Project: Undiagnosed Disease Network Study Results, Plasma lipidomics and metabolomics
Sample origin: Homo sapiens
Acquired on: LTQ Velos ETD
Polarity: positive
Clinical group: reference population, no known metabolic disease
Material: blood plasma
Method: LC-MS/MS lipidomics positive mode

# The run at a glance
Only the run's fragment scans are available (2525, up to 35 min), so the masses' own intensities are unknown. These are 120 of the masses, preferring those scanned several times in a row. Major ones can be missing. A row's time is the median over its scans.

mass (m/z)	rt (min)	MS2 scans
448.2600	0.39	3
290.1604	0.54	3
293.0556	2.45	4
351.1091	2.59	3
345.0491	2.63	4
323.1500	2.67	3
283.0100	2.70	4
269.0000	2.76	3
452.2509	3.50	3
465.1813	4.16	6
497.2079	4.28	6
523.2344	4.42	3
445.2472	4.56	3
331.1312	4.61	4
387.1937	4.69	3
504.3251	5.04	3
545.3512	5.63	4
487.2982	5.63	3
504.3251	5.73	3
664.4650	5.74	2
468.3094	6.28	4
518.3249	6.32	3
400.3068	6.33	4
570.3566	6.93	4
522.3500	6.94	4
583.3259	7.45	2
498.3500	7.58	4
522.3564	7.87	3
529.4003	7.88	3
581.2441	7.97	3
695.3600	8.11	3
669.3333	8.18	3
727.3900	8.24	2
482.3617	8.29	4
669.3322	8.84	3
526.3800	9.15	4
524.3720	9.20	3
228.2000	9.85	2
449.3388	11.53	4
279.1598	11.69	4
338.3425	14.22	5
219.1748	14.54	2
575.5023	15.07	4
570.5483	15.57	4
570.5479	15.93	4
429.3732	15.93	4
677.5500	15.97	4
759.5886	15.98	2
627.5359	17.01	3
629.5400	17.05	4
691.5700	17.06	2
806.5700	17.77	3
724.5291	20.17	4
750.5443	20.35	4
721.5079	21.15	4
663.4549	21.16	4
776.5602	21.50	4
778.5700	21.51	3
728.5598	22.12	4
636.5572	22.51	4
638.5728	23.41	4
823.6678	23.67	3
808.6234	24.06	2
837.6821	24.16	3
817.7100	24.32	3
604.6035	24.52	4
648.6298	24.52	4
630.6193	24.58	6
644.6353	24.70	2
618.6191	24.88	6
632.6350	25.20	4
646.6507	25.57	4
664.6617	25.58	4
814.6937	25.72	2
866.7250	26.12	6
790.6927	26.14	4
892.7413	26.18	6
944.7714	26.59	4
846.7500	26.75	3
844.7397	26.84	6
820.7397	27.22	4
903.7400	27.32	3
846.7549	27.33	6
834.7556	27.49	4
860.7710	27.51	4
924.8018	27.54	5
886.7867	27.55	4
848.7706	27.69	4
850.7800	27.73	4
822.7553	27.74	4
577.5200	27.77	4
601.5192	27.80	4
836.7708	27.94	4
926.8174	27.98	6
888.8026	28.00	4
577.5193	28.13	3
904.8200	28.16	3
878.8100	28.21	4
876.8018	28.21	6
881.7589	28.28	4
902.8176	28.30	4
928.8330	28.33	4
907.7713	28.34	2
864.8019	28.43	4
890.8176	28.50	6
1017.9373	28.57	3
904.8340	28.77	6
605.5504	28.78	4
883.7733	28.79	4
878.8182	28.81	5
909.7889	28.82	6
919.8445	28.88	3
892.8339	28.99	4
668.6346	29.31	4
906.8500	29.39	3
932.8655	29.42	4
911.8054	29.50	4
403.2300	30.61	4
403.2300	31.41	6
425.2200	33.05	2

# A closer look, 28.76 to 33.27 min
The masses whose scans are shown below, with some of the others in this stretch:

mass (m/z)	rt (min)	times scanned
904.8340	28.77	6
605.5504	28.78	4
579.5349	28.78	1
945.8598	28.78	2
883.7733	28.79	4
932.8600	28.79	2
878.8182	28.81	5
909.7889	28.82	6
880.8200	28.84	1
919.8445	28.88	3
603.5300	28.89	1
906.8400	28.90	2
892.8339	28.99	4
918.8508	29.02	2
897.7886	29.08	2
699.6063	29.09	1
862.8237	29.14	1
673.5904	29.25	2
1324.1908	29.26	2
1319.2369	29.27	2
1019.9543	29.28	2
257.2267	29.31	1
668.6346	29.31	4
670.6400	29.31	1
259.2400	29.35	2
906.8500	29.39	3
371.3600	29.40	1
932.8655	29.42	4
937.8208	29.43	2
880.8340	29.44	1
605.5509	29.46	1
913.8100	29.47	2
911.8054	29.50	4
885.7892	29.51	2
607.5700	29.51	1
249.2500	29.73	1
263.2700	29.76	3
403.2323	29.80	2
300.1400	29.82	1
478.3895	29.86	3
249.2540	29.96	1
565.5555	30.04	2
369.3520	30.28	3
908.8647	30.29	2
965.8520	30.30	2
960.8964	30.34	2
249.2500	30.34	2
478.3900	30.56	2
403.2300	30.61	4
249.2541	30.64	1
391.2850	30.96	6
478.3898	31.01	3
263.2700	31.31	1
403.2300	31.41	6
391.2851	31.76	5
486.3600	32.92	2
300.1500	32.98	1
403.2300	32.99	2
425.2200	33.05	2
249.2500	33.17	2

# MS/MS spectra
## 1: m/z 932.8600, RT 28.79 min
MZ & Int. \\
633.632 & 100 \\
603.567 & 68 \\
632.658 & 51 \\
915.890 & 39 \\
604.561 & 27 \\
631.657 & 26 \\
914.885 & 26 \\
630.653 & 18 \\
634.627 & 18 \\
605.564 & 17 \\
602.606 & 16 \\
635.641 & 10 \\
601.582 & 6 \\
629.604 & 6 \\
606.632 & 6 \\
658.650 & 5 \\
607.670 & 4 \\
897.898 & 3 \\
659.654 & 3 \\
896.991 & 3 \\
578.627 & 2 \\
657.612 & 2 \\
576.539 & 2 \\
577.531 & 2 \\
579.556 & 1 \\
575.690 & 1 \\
Best ion formula, uncertain: C59H112NO6+. What was isolated is the M+2 isotope of that ion.

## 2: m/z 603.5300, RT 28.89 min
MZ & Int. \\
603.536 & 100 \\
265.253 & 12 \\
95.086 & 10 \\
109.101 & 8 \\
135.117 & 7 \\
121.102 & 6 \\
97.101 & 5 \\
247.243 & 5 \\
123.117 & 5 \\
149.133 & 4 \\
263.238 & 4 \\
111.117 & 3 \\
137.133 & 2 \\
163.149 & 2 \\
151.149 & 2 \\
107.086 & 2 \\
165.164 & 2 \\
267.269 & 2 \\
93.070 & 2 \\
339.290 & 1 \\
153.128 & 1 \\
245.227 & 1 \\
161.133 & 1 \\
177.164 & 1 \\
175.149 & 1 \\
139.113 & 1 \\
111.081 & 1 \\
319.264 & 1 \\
By mass alone: 165.164 C12H21+, 163.149 C12H19+, 161.133 C12H17+, 153.128 C10H17O+, 151.149 C11H19+, 149.133 C11H17+, 139.113 C9H15O+, 137.133 C10H17+, 135.117 C10H15+, 123.117 C9H15+, 121.102 C9H13+, 111.117 C8H15+, 111.081 C7H11O+, 109.101 C8H13+, 107.086 C8H11+, 97.101 C7H13+, 95.086 C7H11+, 93.070 C7H9+. Tentative formulas, best first: C34H71N2O6+, score 0.50.

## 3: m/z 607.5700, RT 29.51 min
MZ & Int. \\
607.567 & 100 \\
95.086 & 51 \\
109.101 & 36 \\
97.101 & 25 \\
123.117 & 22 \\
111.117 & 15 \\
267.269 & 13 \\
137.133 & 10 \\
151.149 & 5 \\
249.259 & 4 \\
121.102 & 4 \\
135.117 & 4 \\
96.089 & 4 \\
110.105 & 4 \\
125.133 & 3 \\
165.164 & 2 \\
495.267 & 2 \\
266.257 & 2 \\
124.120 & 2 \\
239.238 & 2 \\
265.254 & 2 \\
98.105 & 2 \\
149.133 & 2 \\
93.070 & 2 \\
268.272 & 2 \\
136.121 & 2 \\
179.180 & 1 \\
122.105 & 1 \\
The ion is C39H75O4+. Estimated probability 1.00. Likely class: Glycerolipids.
Fragment ions: 607.567 C39H75O4+ (precursor); 267.269 C18H35O+; 265.254 C18H33O+; 249.259 C18H33+; 239.238 C16H31O+; 165.164 C12H21+; 151.149 C11H19+; 137.133 C10H17+; 135.117 C10H15+; 125.133 C9H17+; 123.117 C9H15+; 121.102 C9H13+; 111.117 C8H15+; 109.101 C8H13+; 97.101 C7H13+; 95.086 C7H11+

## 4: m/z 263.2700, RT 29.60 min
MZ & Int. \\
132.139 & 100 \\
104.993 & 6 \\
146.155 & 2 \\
Best ion formula, uncertain: C14H35N2O2+. Estimated probability 0.74.
Fragment ions: 132.139 C7H18NO+

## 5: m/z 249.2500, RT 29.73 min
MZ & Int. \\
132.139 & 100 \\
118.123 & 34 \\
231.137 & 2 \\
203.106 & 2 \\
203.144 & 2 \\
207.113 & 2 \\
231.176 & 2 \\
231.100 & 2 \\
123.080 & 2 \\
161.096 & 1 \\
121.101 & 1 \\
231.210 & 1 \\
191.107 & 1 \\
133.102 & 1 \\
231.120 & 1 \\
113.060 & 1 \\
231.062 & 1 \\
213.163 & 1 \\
No annotation.

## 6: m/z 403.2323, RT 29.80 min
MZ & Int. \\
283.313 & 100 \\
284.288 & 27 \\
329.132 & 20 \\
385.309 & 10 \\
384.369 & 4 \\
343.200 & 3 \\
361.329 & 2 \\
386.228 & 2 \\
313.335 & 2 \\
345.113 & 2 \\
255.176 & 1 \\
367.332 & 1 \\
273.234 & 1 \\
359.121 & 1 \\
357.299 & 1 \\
Best ion formula, uncertain: C20H35O8+. A better scan would help confirm this. Much of the strong signal is not assigned to this ion.

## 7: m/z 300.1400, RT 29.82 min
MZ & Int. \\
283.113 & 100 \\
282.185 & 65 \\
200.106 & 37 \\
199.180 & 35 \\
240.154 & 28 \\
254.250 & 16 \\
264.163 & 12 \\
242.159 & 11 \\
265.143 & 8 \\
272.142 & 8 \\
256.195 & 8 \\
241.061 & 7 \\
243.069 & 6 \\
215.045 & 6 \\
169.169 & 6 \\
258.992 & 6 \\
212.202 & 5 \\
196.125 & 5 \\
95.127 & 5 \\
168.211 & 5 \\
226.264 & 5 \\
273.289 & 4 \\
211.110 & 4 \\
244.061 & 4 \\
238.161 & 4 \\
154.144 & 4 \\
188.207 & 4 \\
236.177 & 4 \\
Neutral losses: NH3 to 283.113, HCl to 264.163.

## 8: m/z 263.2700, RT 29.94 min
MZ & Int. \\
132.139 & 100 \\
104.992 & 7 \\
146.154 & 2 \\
Best ion formula, uncertain: C14H35N2O2+. Estimated probability 0.74.
Fragment ions: 132.139 C7H18NO+

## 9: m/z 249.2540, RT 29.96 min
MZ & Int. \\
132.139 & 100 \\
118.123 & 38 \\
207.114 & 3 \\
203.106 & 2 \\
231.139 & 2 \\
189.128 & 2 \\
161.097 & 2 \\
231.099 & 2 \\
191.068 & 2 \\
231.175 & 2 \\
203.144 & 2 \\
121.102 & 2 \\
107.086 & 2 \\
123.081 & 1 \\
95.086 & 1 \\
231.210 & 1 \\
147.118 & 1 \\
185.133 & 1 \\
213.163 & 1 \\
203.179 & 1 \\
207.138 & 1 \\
By mass alone: 132.139 C7H18NO+, 118.123 C6H16NO+.

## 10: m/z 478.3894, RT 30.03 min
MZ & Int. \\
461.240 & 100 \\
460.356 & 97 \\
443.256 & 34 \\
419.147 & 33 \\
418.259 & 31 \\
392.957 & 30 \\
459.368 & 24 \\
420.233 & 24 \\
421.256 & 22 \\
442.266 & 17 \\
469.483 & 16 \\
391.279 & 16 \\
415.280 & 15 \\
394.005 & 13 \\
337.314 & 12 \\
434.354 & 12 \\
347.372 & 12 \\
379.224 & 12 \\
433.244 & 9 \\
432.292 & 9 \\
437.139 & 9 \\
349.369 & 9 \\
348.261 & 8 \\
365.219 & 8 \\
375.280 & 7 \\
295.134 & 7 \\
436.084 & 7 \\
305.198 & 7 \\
Best ion formula, uncertain: C29H52NO4+. A better scan would help confirm this.

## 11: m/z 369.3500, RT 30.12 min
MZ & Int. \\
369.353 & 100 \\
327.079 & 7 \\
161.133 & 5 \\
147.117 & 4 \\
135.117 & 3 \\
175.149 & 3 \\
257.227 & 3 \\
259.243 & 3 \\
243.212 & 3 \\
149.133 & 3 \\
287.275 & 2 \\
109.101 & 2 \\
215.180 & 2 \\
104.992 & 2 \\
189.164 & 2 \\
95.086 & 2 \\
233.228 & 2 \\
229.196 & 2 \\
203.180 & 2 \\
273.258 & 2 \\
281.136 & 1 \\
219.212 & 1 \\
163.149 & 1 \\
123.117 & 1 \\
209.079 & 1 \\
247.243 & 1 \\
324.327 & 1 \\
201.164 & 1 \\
By mass alone: 163.149 C12H19+, 161.133 C12H17+, 149.133 C11H17+, 147.117 C11H15+, 135.117 C10H15+, 123.117 C9H15+, 109.101 C8H13+, 95.086 C7H11+.

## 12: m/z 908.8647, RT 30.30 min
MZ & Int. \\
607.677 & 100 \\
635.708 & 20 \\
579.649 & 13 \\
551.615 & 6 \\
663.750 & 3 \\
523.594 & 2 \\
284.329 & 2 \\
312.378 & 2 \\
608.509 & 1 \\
Best ion formula, uncertain: C57H114NO6+.
Fragment ions: 635.708 C44H91O+; 607.677 C42H87O+; 551.615 C38H79O+

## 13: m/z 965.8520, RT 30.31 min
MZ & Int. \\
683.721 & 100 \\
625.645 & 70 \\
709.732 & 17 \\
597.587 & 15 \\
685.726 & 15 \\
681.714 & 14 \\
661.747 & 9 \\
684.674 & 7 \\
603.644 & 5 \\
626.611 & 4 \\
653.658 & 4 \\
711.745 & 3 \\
The ion is C61H114NaO6+. A better scan would help confirm this.

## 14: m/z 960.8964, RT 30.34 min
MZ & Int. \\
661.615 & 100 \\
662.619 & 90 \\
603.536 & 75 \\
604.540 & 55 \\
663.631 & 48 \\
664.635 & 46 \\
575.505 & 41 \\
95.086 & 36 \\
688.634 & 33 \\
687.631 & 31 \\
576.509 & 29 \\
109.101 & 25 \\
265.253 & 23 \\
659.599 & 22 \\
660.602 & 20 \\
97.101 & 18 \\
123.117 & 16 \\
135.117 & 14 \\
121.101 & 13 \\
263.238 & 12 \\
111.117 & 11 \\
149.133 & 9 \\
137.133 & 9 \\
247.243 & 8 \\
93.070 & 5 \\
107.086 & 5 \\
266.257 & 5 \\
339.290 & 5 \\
Level 3: TG 58:2 | C61H114O6 | [M+NH4]+. Sum composition; the individual chains are not resolved.
Fragment ions: 687.631 C45H83O4+; 663.631 C43H83O4+; 661.615 C43H81O4+; 659.599 C43H79O4+; 603.536 C39H71O4+; 575.505 C37H67O4+; 339.290 C21H39O3+; 265.253 C18H33O+; 263.238 C18H31O+; 247.243 C18H31+; 149.133 C11H17+; 137.133 C10H17+; 135.117 C10H15+; 123.117 C9H15+; 121.101 C9H13+; 111.117 C8H15+; 109.101 C8H13+; 107.086 C8H11+; 97.101 C7H13+; 95.086 C7H11+; 93.070 C7H9+

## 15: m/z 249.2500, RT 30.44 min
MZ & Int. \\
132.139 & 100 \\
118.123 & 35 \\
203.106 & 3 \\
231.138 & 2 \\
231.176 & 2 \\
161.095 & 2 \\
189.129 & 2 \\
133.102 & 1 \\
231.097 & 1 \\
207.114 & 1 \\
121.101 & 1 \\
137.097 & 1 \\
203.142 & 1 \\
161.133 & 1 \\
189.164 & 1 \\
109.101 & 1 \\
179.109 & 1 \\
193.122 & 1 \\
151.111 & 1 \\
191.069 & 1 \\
Unknown.

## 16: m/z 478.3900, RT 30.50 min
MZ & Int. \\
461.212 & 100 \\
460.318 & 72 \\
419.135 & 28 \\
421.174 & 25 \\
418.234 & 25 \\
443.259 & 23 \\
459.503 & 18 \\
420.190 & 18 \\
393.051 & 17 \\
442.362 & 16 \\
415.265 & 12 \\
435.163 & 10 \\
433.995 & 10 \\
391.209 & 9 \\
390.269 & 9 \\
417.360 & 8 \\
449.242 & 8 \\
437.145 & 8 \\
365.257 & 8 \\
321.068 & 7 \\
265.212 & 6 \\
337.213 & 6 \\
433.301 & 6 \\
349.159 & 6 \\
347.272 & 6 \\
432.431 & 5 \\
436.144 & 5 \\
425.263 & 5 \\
Best ion formula, uncertain: C29H52NO4+. A better scan would help confirm this.

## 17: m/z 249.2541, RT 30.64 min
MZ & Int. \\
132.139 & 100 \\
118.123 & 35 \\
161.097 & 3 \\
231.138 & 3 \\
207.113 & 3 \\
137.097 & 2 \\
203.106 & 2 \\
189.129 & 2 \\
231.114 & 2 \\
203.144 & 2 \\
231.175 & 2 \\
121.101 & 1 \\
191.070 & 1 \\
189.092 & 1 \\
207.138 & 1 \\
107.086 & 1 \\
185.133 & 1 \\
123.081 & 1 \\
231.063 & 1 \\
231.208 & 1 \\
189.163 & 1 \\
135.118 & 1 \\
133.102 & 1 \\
By mass alone: 132.139 C7H18NO+, 118.123 C6H16NO+.

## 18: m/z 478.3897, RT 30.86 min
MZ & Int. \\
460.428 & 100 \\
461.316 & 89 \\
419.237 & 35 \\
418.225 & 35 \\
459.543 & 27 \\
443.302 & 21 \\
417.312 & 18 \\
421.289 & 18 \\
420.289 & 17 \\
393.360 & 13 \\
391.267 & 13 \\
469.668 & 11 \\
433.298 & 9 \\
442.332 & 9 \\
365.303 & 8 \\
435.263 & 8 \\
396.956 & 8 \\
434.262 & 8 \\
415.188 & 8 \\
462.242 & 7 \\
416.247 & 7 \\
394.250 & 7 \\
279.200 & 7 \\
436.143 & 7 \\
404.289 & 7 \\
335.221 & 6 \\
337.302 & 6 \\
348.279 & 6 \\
Best ion formula, uncertain: C29H52NO4+. A better scan would help confirm this.

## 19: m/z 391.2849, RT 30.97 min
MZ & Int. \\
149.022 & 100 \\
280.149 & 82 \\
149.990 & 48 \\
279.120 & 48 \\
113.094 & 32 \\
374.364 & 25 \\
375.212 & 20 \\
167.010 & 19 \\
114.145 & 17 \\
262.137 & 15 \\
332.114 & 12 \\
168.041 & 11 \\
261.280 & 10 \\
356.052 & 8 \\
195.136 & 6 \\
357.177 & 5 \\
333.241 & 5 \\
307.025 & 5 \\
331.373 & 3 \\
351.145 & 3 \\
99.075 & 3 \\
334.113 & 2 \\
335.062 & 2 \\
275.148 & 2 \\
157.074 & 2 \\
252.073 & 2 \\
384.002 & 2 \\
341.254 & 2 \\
Best ion formula, uncertain: C24H39O4+. Much of the strong signal is not assigned to this ion.

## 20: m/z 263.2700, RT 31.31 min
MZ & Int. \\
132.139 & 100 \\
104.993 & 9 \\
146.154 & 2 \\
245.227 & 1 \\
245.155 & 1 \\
Best ion formula, uncertain: C14H35N2O2+. Estimated probability 0.74.
Fragment ions: 132.139 C7H18NO+

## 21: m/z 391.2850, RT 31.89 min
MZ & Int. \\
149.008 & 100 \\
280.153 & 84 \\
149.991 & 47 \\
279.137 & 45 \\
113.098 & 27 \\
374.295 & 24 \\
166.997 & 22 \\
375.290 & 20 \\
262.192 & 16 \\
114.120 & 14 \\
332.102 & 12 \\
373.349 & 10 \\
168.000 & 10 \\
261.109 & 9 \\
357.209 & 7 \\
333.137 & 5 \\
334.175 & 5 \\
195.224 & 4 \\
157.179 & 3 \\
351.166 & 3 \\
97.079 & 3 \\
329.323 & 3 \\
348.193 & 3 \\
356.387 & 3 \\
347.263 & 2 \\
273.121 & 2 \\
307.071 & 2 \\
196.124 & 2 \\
Best ion formula, uncertain: C24H39O4+. Much of the strong signal is not assigned to this ion.

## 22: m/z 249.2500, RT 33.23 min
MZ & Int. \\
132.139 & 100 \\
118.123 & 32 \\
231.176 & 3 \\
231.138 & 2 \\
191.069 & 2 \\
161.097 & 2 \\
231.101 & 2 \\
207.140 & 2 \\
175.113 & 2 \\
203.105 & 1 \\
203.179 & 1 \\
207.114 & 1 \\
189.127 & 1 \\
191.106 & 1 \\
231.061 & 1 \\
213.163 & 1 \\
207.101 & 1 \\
No confident match or formula.

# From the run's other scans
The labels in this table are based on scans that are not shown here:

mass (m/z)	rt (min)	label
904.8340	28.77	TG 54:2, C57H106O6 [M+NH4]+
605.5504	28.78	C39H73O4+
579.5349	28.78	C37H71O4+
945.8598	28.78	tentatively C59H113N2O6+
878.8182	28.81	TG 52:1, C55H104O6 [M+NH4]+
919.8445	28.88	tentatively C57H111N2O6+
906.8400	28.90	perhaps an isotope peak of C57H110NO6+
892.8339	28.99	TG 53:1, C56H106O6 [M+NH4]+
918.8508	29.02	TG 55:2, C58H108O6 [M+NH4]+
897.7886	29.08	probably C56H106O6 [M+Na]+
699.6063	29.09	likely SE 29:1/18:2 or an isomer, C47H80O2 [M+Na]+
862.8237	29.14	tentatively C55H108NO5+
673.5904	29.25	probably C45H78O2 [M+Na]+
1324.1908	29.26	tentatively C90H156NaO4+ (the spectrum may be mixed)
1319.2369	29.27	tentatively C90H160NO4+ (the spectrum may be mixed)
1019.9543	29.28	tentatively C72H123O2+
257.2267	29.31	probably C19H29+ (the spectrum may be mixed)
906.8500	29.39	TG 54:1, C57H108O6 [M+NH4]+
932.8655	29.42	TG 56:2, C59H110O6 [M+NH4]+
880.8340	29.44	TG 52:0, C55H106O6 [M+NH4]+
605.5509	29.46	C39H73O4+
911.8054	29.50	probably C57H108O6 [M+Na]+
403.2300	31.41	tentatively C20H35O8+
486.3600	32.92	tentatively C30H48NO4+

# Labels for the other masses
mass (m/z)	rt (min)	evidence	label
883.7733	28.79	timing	probably [M+Na]+ of the molecule that gives 878.8182 (TG 52:1)
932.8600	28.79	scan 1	perhaps an isotope peak of C59H112NO6+
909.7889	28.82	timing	probably [M+Na]+ of the molecule that gives 904.8340 (TG 54:2)
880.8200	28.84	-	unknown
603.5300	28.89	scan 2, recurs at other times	unknown (perhaps background, or a peak's tail)
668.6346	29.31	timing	probably [M+NH4]+ of the molecule that gives 673.5904 (C45H78O2)
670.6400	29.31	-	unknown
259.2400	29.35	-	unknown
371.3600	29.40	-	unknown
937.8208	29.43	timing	probably [M+Na]+ of the molecule that gives 932.8655 (TG 56:2)
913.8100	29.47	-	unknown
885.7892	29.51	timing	probably [M+Na]+ of the molecule that gives 880.8340 (TG 52:0)
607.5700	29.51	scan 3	C39H75O4+
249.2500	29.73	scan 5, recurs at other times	unknown (perhaps background, or a peak's tail)
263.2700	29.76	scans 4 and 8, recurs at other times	tentatively C14H35N2O2+ (perhaps background, or a peak's tail)
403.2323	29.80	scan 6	tentatively C20H35O8+ (the spectrum may be mixed)
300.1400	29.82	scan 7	unknown
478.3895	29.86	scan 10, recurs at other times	tentatively C29H52NO4+ (perhaps background, or a peak's tail)
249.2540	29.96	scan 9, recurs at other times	unknown (perhaps background, or a peak's tail)
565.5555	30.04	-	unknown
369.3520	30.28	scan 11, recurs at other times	unknown (perhaps background, or a peak's tail)
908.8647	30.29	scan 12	tentatively C57H114NO6+
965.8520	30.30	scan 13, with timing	probably [M+Na]+ of the molecule that gives 960.8964 (TG 58:2)
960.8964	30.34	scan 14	TG 58:2, C61H114O6 [M+NH4]+
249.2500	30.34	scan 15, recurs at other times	unknown (perhaps background, or a peak's tail)
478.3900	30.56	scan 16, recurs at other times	tentatively C29H52NO4+ (perhaps background, or a peak's tail)
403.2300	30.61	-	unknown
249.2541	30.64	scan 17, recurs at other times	unknown (perhaps background, or a peak's tail)
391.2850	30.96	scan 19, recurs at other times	tentatively C24H39O4+ (the spectrum may be mixed) (perhaps background, or a peak's tail)
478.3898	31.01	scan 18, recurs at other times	tentatively C29H52NO4+ (perhaps background, or a peak's tail)
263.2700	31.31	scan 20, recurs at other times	tentatively C14H35N2O2+ (perhaps background, or a peak's tail)
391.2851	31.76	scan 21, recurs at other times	tentatively C24H39O4+ (the spectrum may be mixed) (perhaps background, or a peak's tail)
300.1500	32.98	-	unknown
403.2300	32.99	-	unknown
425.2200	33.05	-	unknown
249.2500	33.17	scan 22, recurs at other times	unknown (perhaps background, or a peak's tail)

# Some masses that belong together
- At 28.77 min, 2 masses probably come from one molecule, TG 54:2 (C57H106O6): 904.8340 [M+NH4]+ and 909.7889 [M+Na]+.
- At 28.81 min, 2 masses probably come from one molecule, TG 52:1 (C55H104O6): 878.8182 [M+NH4]+ and 883.7733 [M+Na]+.
- At 29.25 min, 2 masses probably come from one molecule, C45H78O2: 673.5904 [M+Na]+ and 668.6346 [M+NH4]+.
- At 29.42 min, 2 masses probably come from one molecule, TG 56:2 (C59H110O6): 932.8655 [M+NH4]+ and 937.8208 [M+Na]+.
- At 29.44 min, 2 masses probably come from one molecule, TG 52:0 (C55H106O6): 880.8340 [M+NH4]+ and 885.7892 [M+Na]+.
- At 30.34 min, 2 masses probably come from one molecule, TG 58:2 (C61H114O6): 960.8964 [M+NH4]+ and 965.8520 [M+Na]+.